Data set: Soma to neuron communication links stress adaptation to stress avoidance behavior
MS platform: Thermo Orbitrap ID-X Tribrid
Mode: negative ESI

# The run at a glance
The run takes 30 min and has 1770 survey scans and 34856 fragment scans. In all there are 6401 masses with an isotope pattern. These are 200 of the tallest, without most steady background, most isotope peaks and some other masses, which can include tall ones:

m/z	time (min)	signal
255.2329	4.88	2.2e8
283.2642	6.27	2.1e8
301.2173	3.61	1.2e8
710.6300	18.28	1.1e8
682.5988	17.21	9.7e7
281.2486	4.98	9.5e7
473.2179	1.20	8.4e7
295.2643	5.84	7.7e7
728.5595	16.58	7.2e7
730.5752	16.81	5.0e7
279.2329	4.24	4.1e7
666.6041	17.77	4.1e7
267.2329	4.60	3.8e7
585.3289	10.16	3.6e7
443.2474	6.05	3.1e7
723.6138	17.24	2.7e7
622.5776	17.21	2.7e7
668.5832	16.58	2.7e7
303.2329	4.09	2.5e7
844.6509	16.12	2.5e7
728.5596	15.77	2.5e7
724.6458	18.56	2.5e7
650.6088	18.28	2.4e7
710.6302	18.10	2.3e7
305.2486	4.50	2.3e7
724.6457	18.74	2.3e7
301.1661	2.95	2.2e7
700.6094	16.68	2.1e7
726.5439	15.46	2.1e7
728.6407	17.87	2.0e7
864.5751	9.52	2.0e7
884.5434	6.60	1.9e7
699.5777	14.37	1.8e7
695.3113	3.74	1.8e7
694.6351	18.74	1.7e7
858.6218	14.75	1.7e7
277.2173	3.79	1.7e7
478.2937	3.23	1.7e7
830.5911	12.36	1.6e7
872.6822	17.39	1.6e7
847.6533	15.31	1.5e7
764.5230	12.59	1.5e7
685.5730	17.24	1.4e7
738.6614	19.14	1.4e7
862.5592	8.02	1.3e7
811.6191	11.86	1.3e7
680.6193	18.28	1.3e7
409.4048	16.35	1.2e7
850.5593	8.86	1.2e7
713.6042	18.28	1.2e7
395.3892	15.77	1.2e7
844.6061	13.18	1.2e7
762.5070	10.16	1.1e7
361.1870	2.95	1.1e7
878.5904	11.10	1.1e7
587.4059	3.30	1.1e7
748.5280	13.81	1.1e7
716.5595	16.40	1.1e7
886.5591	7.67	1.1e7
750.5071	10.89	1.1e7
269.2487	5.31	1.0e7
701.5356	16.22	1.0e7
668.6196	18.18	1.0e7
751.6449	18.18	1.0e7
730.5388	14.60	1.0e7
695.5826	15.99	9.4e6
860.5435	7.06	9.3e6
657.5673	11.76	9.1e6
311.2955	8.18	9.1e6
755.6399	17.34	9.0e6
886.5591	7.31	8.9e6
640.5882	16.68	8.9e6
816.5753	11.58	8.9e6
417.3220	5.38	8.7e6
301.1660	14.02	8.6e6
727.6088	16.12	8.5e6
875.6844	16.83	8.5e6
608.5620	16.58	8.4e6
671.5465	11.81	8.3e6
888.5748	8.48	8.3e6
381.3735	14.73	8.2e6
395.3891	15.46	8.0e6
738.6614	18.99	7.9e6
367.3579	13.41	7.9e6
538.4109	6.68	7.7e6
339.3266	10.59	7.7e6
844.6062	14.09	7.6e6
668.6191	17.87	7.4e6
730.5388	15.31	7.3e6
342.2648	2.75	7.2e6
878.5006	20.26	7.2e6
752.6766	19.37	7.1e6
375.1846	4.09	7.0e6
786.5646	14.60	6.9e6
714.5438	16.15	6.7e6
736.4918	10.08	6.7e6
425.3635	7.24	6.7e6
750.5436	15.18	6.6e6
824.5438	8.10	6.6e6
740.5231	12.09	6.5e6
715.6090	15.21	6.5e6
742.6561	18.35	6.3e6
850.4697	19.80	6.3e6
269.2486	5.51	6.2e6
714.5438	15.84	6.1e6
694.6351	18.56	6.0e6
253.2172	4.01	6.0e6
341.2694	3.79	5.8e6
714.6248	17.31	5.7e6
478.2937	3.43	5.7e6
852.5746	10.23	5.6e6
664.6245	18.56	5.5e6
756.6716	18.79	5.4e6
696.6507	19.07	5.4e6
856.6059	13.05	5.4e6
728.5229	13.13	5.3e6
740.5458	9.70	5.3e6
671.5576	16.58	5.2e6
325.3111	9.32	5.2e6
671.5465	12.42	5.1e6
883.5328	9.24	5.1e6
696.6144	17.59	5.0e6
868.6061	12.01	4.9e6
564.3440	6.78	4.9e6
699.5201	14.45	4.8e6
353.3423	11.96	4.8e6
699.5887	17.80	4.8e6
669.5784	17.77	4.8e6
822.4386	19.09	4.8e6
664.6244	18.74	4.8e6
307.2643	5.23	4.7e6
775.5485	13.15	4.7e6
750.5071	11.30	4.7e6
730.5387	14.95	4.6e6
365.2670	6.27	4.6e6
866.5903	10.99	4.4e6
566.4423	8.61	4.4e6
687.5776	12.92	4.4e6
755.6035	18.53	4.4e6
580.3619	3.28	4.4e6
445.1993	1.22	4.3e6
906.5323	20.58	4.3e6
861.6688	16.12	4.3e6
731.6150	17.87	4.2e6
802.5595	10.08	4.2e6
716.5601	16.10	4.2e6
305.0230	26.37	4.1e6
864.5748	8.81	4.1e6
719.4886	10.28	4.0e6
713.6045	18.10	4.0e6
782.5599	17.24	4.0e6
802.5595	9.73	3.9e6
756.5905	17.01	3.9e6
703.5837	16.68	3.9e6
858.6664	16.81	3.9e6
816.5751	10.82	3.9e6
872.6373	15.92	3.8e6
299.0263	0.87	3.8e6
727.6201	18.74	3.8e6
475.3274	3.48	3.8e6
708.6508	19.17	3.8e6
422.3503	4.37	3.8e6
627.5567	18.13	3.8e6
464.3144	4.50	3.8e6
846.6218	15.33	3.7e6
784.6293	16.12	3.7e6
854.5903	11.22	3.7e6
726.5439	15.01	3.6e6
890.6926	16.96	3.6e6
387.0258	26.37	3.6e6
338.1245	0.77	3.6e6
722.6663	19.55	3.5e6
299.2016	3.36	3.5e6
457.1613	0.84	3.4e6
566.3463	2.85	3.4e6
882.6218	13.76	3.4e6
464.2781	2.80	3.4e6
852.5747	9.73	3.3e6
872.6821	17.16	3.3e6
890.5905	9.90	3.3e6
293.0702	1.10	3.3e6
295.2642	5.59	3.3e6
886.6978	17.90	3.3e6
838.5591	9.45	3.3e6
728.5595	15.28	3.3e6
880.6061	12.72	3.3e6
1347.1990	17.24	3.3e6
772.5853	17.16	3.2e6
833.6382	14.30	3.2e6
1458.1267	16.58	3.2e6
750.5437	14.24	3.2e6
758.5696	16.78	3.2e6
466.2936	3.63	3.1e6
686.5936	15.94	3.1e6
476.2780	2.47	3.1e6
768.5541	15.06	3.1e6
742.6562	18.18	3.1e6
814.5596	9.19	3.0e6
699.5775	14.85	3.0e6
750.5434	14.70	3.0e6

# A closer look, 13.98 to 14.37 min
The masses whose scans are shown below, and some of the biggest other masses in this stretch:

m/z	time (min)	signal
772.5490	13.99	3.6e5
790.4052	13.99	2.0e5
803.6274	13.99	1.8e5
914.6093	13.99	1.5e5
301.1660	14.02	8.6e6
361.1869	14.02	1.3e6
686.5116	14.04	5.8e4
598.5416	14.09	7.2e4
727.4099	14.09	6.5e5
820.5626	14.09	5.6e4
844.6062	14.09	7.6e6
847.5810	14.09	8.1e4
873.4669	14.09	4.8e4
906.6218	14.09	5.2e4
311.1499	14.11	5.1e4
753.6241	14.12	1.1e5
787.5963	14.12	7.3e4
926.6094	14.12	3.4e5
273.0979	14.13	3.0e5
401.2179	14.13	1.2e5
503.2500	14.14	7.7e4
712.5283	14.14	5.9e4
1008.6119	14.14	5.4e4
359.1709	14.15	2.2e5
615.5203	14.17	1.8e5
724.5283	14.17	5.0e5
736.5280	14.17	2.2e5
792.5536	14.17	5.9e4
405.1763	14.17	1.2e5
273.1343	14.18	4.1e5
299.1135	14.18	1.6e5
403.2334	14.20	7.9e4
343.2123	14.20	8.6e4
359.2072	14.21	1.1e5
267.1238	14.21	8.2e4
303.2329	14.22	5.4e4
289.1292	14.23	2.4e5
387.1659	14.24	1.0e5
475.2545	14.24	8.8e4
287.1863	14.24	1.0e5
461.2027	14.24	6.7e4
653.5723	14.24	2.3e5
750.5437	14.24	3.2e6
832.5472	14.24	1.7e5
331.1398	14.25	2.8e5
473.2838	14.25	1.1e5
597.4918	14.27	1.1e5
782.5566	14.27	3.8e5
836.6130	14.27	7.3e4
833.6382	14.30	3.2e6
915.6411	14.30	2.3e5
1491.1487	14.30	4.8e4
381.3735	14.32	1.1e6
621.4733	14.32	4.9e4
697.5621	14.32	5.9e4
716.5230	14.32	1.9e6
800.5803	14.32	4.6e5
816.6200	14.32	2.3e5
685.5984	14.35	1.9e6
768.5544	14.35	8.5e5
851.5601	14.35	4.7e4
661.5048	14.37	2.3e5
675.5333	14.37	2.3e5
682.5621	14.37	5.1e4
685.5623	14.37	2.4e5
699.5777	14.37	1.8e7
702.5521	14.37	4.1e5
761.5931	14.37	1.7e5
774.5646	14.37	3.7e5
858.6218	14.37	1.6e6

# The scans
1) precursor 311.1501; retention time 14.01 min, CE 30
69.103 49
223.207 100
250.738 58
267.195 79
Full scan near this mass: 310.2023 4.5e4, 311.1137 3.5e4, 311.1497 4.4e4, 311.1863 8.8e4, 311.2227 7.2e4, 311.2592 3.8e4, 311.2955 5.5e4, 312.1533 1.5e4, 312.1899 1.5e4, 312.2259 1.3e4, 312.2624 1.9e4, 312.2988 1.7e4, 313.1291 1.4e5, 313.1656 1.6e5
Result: Tentative composition C16H23O6-. Another ion of the same compound would help confirm this. The spectrum may be mixed.

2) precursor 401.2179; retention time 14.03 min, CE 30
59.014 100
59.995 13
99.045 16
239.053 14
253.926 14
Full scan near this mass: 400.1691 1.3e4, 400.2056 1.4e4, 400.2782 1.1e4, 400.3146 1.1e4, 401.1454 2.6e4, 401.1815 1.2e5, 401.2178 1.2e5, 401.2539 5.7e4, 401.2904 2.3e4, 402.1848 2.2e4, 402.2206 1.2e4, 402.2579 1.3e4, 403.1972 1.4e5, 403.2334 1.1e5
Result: Tentative composition C20H33O8-. The spectrum may be mixed.
Assigned peaks:
  99.045 C5H7O2-
  59.014 C2H3O2-

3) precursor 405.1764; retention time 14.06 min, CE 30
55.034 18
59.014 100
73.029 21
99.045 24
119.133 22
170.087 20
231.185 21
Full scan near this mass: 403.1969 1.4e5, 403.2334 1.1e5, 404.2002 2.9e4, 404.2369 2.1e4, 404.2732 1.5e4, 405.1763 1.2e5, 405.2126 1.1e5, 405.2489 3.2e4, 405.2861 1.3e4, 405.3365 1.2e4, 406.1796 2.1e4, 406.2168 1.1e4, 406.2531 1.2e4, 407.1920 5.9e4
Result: Tentative composition C18H29O10-. The spectrum may be mixed.
Assigned peaks:
  99.045 C5H7O2-
  73.029 C3H5O2-
  59.014 C2H3O2-

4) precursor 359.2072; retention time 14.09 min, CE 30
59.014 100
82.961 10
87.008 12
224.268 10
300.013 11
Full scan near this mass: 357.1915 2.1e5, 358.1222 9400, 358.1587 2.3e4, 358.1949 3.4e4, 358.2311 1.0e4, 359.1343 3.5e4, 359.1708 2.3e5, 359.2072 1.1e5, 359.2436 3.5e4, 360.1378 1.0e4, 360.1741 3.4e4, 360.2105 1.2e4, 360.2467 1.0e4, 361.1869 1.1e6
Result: Tentative composition C18H31O7-. The spectrum may be mixed.
Assigned peaks:
  87.008 C3H3O3-
  59.014 C2H3O2-

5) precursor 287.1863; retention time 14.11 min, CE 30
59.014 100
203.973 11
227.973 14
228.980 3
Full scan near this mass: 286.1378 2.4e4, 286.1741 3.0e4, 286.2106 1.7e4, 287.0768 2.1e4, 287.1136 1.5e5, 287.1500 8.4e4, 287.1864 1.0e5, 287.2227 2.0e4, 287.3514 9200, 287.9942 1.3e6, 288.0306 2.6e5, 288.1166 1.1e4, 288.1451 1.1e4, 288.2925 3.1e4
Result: Tentative composition C15H27O5-. Another ion of the same compound would help confirm this. The spectrum may be mixed.
Assigned peaks:
  59.014 C2H3O2-

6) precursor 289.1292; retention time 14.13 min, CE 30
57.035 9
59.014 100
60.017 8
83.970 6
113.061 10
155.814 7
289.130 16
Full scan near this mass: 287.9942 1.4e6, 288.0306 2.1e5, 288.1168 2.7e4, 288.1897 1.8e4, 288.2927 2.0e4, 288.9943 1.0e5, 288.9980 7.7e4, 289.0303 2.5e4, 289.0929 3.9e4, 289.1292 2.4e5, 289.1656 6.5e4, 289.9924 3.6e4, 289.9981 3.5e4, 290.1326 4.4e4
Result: Tentative composition C13H21O7-. The spectrum may be mixed.
Assigned peaks:
  289.130 precursor
  113.061 C6H9O2-
  59.014 C2H3O2-
  57.035 C3H5O-

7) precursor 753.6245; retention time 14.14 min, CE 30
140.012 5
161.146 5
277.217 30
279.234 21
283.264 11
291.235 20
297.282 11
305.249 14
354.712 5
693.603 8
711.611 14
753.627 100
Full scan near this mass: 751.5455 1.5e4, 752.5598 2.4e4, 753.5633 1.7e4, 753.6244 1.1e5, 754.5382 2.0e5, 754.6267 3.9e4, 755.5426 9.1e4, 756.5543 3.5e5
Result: Tentative composition C45H85O8-.

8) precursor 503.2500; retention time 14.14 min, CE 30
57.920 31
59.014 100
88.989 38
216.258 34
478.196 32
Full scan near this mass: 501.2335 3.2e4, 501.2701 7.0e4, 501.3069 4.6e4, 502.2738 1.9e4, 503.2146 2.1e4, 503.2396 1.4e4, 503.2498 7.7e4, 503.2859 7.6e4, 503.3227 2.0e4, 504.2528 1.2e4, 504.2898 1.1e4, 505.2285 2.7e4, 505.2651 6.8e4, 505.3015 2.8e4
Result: Tentative composition C24H39O11-. Another ion of the same compound would help confirm this. The spectrum may be mixed.

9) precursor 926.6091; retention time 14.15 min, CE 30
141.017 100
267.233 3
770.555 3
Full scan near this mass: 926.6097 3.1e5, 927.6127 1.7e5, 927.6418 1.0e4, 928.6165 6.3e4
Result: Tentative composition C48H90NNaO12P-. Another ion of the same compound would help confirm this.
Assigned peaks:
  141.017 C4H6NaO4-

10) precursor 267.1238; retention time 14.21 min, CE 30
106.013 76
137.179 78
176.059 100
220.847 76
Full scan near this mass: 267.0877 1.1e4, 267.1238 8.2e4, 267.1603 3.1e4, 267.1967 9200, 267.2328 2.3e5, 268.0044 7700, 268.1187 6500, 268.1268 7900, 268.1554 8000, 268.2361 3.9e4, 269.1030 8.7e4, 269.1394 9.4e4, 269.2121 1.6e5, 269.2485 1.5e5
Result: Tentative composition C14H19O5-. Another ion of the same compound would help confirm this. The spectrum may be mixed.

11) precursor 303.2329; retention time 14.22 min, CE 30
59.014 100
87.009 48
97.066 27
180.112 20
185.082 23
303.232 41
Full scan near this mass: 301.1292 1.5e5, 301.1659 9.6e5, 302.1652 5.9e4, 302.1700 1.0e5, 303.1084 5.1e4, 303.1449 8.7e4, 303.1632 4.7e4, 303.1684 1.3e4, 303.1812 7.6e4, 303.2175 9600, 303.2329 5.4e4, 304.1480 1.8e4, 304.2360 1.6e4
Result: Tentative composition C20H31O2-. Likely class: Prenol lipids. Possibly formed in the source. The spectrum may be mixed.
Assigned peaks:
  303.232 precursor
  97.066 C6H9O-
  59.014 C2H3O2-

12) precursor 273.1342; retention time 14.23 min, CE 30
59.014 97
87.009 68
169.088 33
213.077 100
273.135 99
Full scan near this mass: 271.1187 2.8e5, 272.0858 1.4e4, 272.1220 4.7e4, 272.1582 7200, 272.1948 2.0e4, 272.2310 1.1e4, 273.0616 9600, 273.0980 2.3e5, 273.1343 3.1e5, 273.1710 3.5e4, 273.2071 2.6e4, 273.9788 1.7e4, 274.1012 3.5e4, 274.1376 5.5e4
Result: Ion formula C13H21O6-; adduct and structure open.
Assigned peaks:
  273.135 precursor
  213.077 C10H13O5- loss of C3H8O
  169.088 C9H13O3-
  87.009 C3H3O3-
  59.014 C2H3O2-

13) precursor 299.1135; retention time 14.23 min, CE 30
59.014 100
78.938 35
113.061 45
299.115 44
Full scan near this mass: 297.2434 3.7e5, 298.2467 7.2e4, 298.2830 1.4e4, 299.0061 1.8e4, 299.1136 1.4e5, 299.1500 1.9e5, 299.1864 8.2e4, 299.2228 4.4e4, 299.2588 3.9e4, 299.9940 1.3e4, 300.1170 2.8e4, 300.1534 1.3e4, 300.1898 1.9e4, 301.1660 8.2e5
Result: Ion formula C14H19O7-; adduct and structure open.
Assigned peaks:
  299.115 precursor
  113.061 C6H9O2-
  59.014 C2H3O2-

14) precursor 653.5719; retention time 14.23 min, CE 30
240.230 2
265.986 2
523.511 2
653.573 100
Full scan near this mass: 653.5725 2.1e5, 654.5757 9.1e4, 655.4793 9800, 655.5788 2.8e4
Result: Tentative composition C40H77O6-.

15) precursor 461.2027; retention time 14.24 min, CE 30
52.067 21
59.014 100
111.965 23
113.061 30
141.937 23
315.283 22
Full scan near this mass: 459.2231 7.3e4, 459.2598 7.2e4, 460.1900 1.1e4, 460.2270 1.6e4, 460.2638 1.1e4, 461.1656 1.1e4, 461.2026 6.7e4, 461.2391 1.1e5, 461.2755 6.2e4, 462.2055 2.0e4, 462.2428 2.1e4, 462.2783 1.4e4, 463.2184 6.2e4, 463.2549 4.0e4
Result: Tentative composition C21H33O11-. This scan alone may not settle the call. The spectrum may be mixed.
Assigned peaks:
  113.061 C6H9O2-
  59.014 C2H3O2-

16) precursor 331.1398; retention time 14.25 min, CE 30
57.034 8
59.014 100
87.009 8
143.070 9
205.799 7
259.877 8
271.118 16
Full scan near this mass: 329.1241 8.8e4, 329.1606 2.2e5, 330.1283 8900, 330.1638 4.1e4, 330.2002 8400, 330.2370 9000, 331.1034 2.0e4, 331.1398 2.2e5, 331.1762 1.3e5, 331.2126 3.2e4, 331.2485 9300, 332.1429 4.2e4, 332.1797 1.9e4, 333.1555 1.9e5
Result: Ion formula C15H23O8-; adduct and structure open.
Assigned peaks:
  271.118 C13H19O6- loss of C2H4O2
  143.070 C7H11O3-
  87.009 C3H3O3-
  59.014 C2H3O2-
  57.034 C3H5O-

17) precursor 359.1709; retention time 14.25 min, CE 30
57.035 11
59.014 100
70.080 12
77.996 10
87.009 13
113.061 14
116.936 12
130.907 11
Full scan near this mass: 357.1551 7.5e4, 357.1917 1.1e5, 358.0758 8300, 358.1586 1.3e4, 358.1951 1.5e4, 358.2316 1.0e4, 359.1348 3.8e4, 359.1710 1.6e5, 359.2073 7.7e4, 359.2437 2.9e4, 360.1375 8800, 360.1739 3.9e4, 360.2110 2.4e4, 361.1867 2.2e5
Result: Ion formula C17H27O8-; adduct and structure open.
Assigned peaks:
  113.061 C6H9O2-
  87.009 C3H3O3-
  59.014 C2H3O2-
  57.035 C3H5O-

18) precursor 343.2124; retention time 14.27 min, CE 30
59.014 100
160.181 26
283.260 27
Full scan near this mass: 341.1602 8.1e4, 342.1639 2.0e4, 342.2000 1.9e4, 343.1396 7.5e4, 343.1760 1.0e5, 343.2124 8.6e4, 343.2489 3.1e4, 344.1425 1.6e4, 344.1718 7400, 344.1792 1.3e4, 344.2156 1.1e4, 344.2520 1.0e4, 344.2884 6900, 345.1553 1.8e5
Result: Ion formula C18H31O6-; adduct and structure open.
Assigned peaks:
  59.014 C2H3O2-

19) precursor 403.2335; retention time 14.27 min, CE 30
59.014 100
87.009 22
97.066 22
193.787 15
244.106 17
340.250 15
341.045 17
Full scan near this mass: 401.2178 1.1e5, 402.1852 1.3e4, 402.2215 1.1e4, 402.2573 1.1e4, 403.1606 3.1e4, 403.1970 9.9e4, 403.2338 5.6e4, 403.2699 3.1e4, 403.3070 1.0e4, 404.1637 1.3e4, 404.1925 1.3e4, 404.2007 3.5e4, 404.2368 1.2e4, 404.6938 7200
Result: Ion formula C20H35O8-; adduct and structure open.
Assigned peaks:
  97.066 C6H9O-
  87.009 C3H3O3-
  59.014 C2H3O2-

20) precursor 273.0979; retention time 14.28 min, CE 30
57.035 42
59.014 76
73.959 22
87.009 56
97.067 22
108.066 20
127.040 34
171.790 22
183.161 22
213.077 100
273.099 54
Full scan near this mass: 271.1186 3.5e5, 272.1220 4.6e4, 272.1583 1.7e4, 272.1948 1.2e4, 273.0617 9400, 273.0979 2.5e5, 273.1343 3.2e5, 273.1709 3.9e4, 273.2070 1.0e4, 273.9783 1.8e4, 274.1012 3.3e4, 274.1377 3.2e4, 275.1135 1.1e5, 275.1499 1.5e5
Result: Ion formula C12H17O7-; adduct and structure open.
Assigned peaks:
  273.099 precursor
  213.077 C10H13O5- loss of C2H4O2
  127.040 C6H7O3-
  97.067 C6H9O-
  87.009 C3H3O3-
  59.014 C2H3O2-
  57.035 C3H5O-

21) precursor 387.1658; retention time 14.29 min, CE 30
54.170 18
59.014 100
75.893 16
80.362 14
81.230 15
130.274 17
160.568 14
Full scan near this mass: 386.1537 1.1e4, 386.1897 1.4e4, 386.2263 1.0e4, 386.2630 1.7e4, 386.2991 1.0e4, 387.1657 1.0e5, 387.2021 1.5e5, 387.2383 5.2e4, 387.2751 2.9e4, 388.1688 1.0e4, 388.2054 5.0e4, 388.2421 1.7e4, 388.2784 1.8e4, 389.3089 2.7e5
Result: Ion formula C18H27O9-; adduct and structure open. This scan alone may not settle the call. The spectrum may be mixed.
Assigned peaks:
  59.014 C2H3O2-

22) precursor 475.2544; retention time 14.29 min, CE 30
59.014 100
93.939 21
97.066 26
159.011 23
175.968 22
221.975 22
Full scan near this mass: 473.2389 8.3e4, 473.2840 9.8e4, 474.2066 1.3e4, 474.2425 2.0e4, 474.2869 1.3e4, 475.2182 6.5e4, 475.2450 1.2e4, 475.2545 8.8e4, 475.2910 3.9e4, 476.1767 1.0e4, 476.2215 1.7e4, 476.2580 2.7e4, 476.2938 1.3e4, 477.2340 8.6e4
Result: Ion formula C23H39O10-; adduct and structure open. This scan alone may not settle the call. The spectrum may be mixed.
Assigned peaks:
  97.066 C6H9O-
  59.014 C2H3O2-

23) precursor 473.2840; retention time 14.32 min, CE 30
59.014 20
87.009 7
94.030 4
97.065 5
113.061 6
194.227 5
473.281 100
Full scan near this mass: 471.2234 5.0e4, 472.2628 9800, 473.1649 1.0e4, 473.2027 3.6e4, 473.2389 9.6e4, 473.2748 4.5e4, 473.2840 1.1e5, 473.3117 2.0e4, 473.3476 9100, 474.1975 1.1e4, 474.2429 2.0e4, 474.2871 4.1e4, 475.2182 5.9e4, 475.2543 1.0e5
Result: Unknown. The spectrum may be mixed.

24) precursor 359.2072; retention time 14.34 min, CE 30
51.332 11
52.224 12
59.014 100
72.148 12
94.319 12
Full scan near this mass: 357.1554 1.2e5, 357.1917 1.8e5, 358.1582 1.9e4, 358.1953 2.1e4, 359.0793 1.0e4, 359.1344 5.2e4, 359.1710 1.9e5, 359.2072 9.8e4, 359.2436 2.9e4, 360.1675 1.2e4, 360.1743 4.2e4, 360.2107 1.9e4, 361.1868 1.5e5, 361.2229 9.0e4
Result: Ion formula C18H31O7-; adduct and structure open. This scan alone may not settle the call. The spectrum may be mixed.
Assigned peaks:
  59.014 C2H3O2-

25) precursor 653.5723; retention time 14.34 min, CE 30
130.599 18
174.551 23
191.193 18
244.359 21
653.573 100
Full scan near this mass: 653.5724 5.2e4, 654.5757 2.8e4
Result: Tentative composition C40H77O6-. This scan alone may not settle the call.

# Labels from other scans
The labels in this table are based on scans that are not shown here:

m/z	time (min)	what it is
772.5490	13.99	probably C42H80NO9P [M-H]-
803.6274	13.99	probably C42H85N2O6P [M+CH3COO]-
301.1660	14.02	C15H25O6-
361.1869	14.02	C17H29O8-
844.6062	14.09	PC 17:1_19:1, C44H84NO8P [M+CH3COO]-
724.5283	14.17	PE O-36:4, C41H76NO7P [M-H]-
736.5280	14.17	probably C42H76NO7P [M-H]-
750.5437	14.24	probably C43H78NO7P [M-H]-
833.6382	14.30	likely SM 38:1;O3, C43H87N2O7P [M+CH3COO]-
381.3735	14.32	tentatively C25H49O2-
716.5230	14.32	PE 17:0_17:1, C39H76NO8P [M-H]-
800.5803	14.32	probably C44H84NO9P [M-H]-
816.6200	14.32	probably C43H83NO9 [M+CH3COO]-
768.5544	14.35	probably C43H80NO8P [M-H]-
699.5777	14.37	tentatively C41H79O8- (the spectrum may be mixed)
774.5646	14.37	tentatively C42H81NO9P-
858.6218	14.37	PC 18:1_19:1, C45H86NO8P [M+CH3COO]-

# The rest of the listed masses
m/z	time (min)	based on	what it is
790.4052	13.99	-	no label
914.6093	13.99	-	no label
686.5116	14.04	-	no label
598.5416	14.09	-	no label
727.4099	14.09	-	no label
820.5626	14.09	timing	probably [M+Cl]- of the molecule that gives 844.6062 (PC 17:1_19:1)
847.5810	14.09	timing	probably [M+NO3]- of the molecule that gives 844.6062 (PC 17:1_19:1)
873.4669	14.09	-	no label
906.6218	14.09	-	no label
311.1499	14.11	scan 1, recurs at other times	tentatively C16H23O6- (the spectrum may be mixed) (perhaps background, or a peak's tail)
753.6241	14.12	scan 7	tentatively C45H85O8-
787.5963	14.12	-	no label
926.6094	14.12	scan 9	tentatively C48H90NNaO12P-
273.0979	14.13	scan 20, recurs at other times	C12H17O7- (perhaps background, or a peak's tail)
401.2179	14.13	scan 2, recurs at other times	tentatively C20H33O8- (the spectrum may be mixed) (perhaps background, or a peak's tail)
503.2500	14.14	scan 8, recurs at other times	tentatively C24H39O11- (the spectrum may be mixed) (perhaps background, or a peak's tail)
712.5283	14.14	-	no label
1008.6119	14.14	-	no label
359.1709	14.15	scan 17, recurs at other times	C17H27O8- (perhaps background, or a peak's tail)
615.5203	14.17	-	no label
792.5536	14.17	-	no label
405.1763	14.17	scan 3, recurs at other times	tentatively C18H29O10- (the spectrum may be mixed) (perhaps background, or a peak's tail)
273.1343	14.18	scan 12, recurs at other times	C13H21O6- (perhaps background, or a peak's tail)
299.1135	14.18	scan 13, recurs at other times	C14H19O7- (perhaps background, or a peak's tail)
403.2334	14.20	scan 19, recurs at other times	C20H35O8- (perhaps background, or a peak's tail)
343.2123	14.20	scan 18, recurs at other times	C18H31O6- (perhaps background, or a peak's tail)
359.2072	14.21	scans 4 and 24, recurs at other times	tentatively C18H31O7- (the spectrum may be mixed) (perhaps background, or a peak's tail)
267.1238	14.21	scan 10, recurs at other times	tentatively C14H19O5- (the spectrum may be mixed) (perhaps background, or a peak's tail)
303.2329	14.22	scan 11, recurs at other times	tentatively C20H31O2- (the spectrum may be mixed) (perhaps background, or a peak's tail)
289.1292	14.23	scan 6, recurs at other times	tentatively C13H21O7- (the spectrum may be mixed) (perhaps background, or a peak's tail)
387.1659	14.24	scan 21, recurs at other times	probably C18H27O9- (the spectrum may be mixed) (perhaps background, or a peak's tail)
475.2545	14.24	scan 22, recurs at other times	probably C23H39O10- (the spectrum may be mixed) (perhaps background, or a peak's tail)
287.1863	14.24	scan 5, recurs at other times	tentatively C15H27O5- (the spectrum may be mixed) (perhaps background, or a peak's tail)
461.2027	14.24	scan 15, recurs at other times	tentatively C21H33O11- (the spectrum may be mixed) (perhaps background, or a peak's tail)
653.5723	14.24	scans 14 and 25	tentatively C40H77O6-
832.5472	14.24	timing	probably [M-H+CH3COONa]- of the molecule that gives 750.5437 (C43H78NO7P)
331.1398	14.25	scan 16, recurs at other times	C15H23O8- (perhaps background, or a peak's tail)
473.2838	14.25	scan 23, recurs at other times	no label (perhaps background, or a peak's tail)
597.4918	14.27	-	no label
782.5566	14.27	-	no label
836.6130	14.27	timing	probably [M+NO3]- of the molecule that gives 833.6382 (likely SM 38:1;O3)
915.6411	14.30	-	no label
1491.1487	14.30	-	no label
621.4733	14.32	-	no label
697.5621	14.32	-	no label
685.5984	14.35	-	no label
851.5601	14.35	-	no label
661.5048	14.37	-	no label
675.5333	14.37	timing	probably [M+Cl]- of the molecule that gives 699.5777 (tentatively C39H76O6)
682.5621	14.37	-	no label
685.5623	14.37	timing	probably [M+HCOO]- of the molecule that gives 699.5777 (tentatively C39H76O6)
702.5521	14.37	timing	probably [M+NO3]- of the molecule that gives 699.5777 (tentatively C39H76O6)
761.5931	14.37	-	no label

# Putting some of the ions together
- At 14.09 min, 3 masses probably come from one molecule, PC 17:1_19:1 (C44H84NO8P): 844.6062 [M+CH3COO]-, 820.5626 [M+Cl]- and 847.5810 [M+NO3]-.
- At 14.24 min, 2 masses probably come from one molecule, C43H78NO7P: 750.5437 [M-H]- and 832.5472 [M-H+CH3COONa]-.
- At 14.30 min, 2 masses probably come from one molecule, likely SM 38:1;O3 (C43H87N2O7P): 833.6382 [M+CH3COO]- and 836.6130 [M+NO3]-.
- At 14.37 min, 4 masses probably come from one molecule, C39H76O6: 699.5777 [M+CH3COO]-, 685.5623 [M+HCOO]-, 675.5333 [M+Cl]- and 702.5521 [M+NO3]-.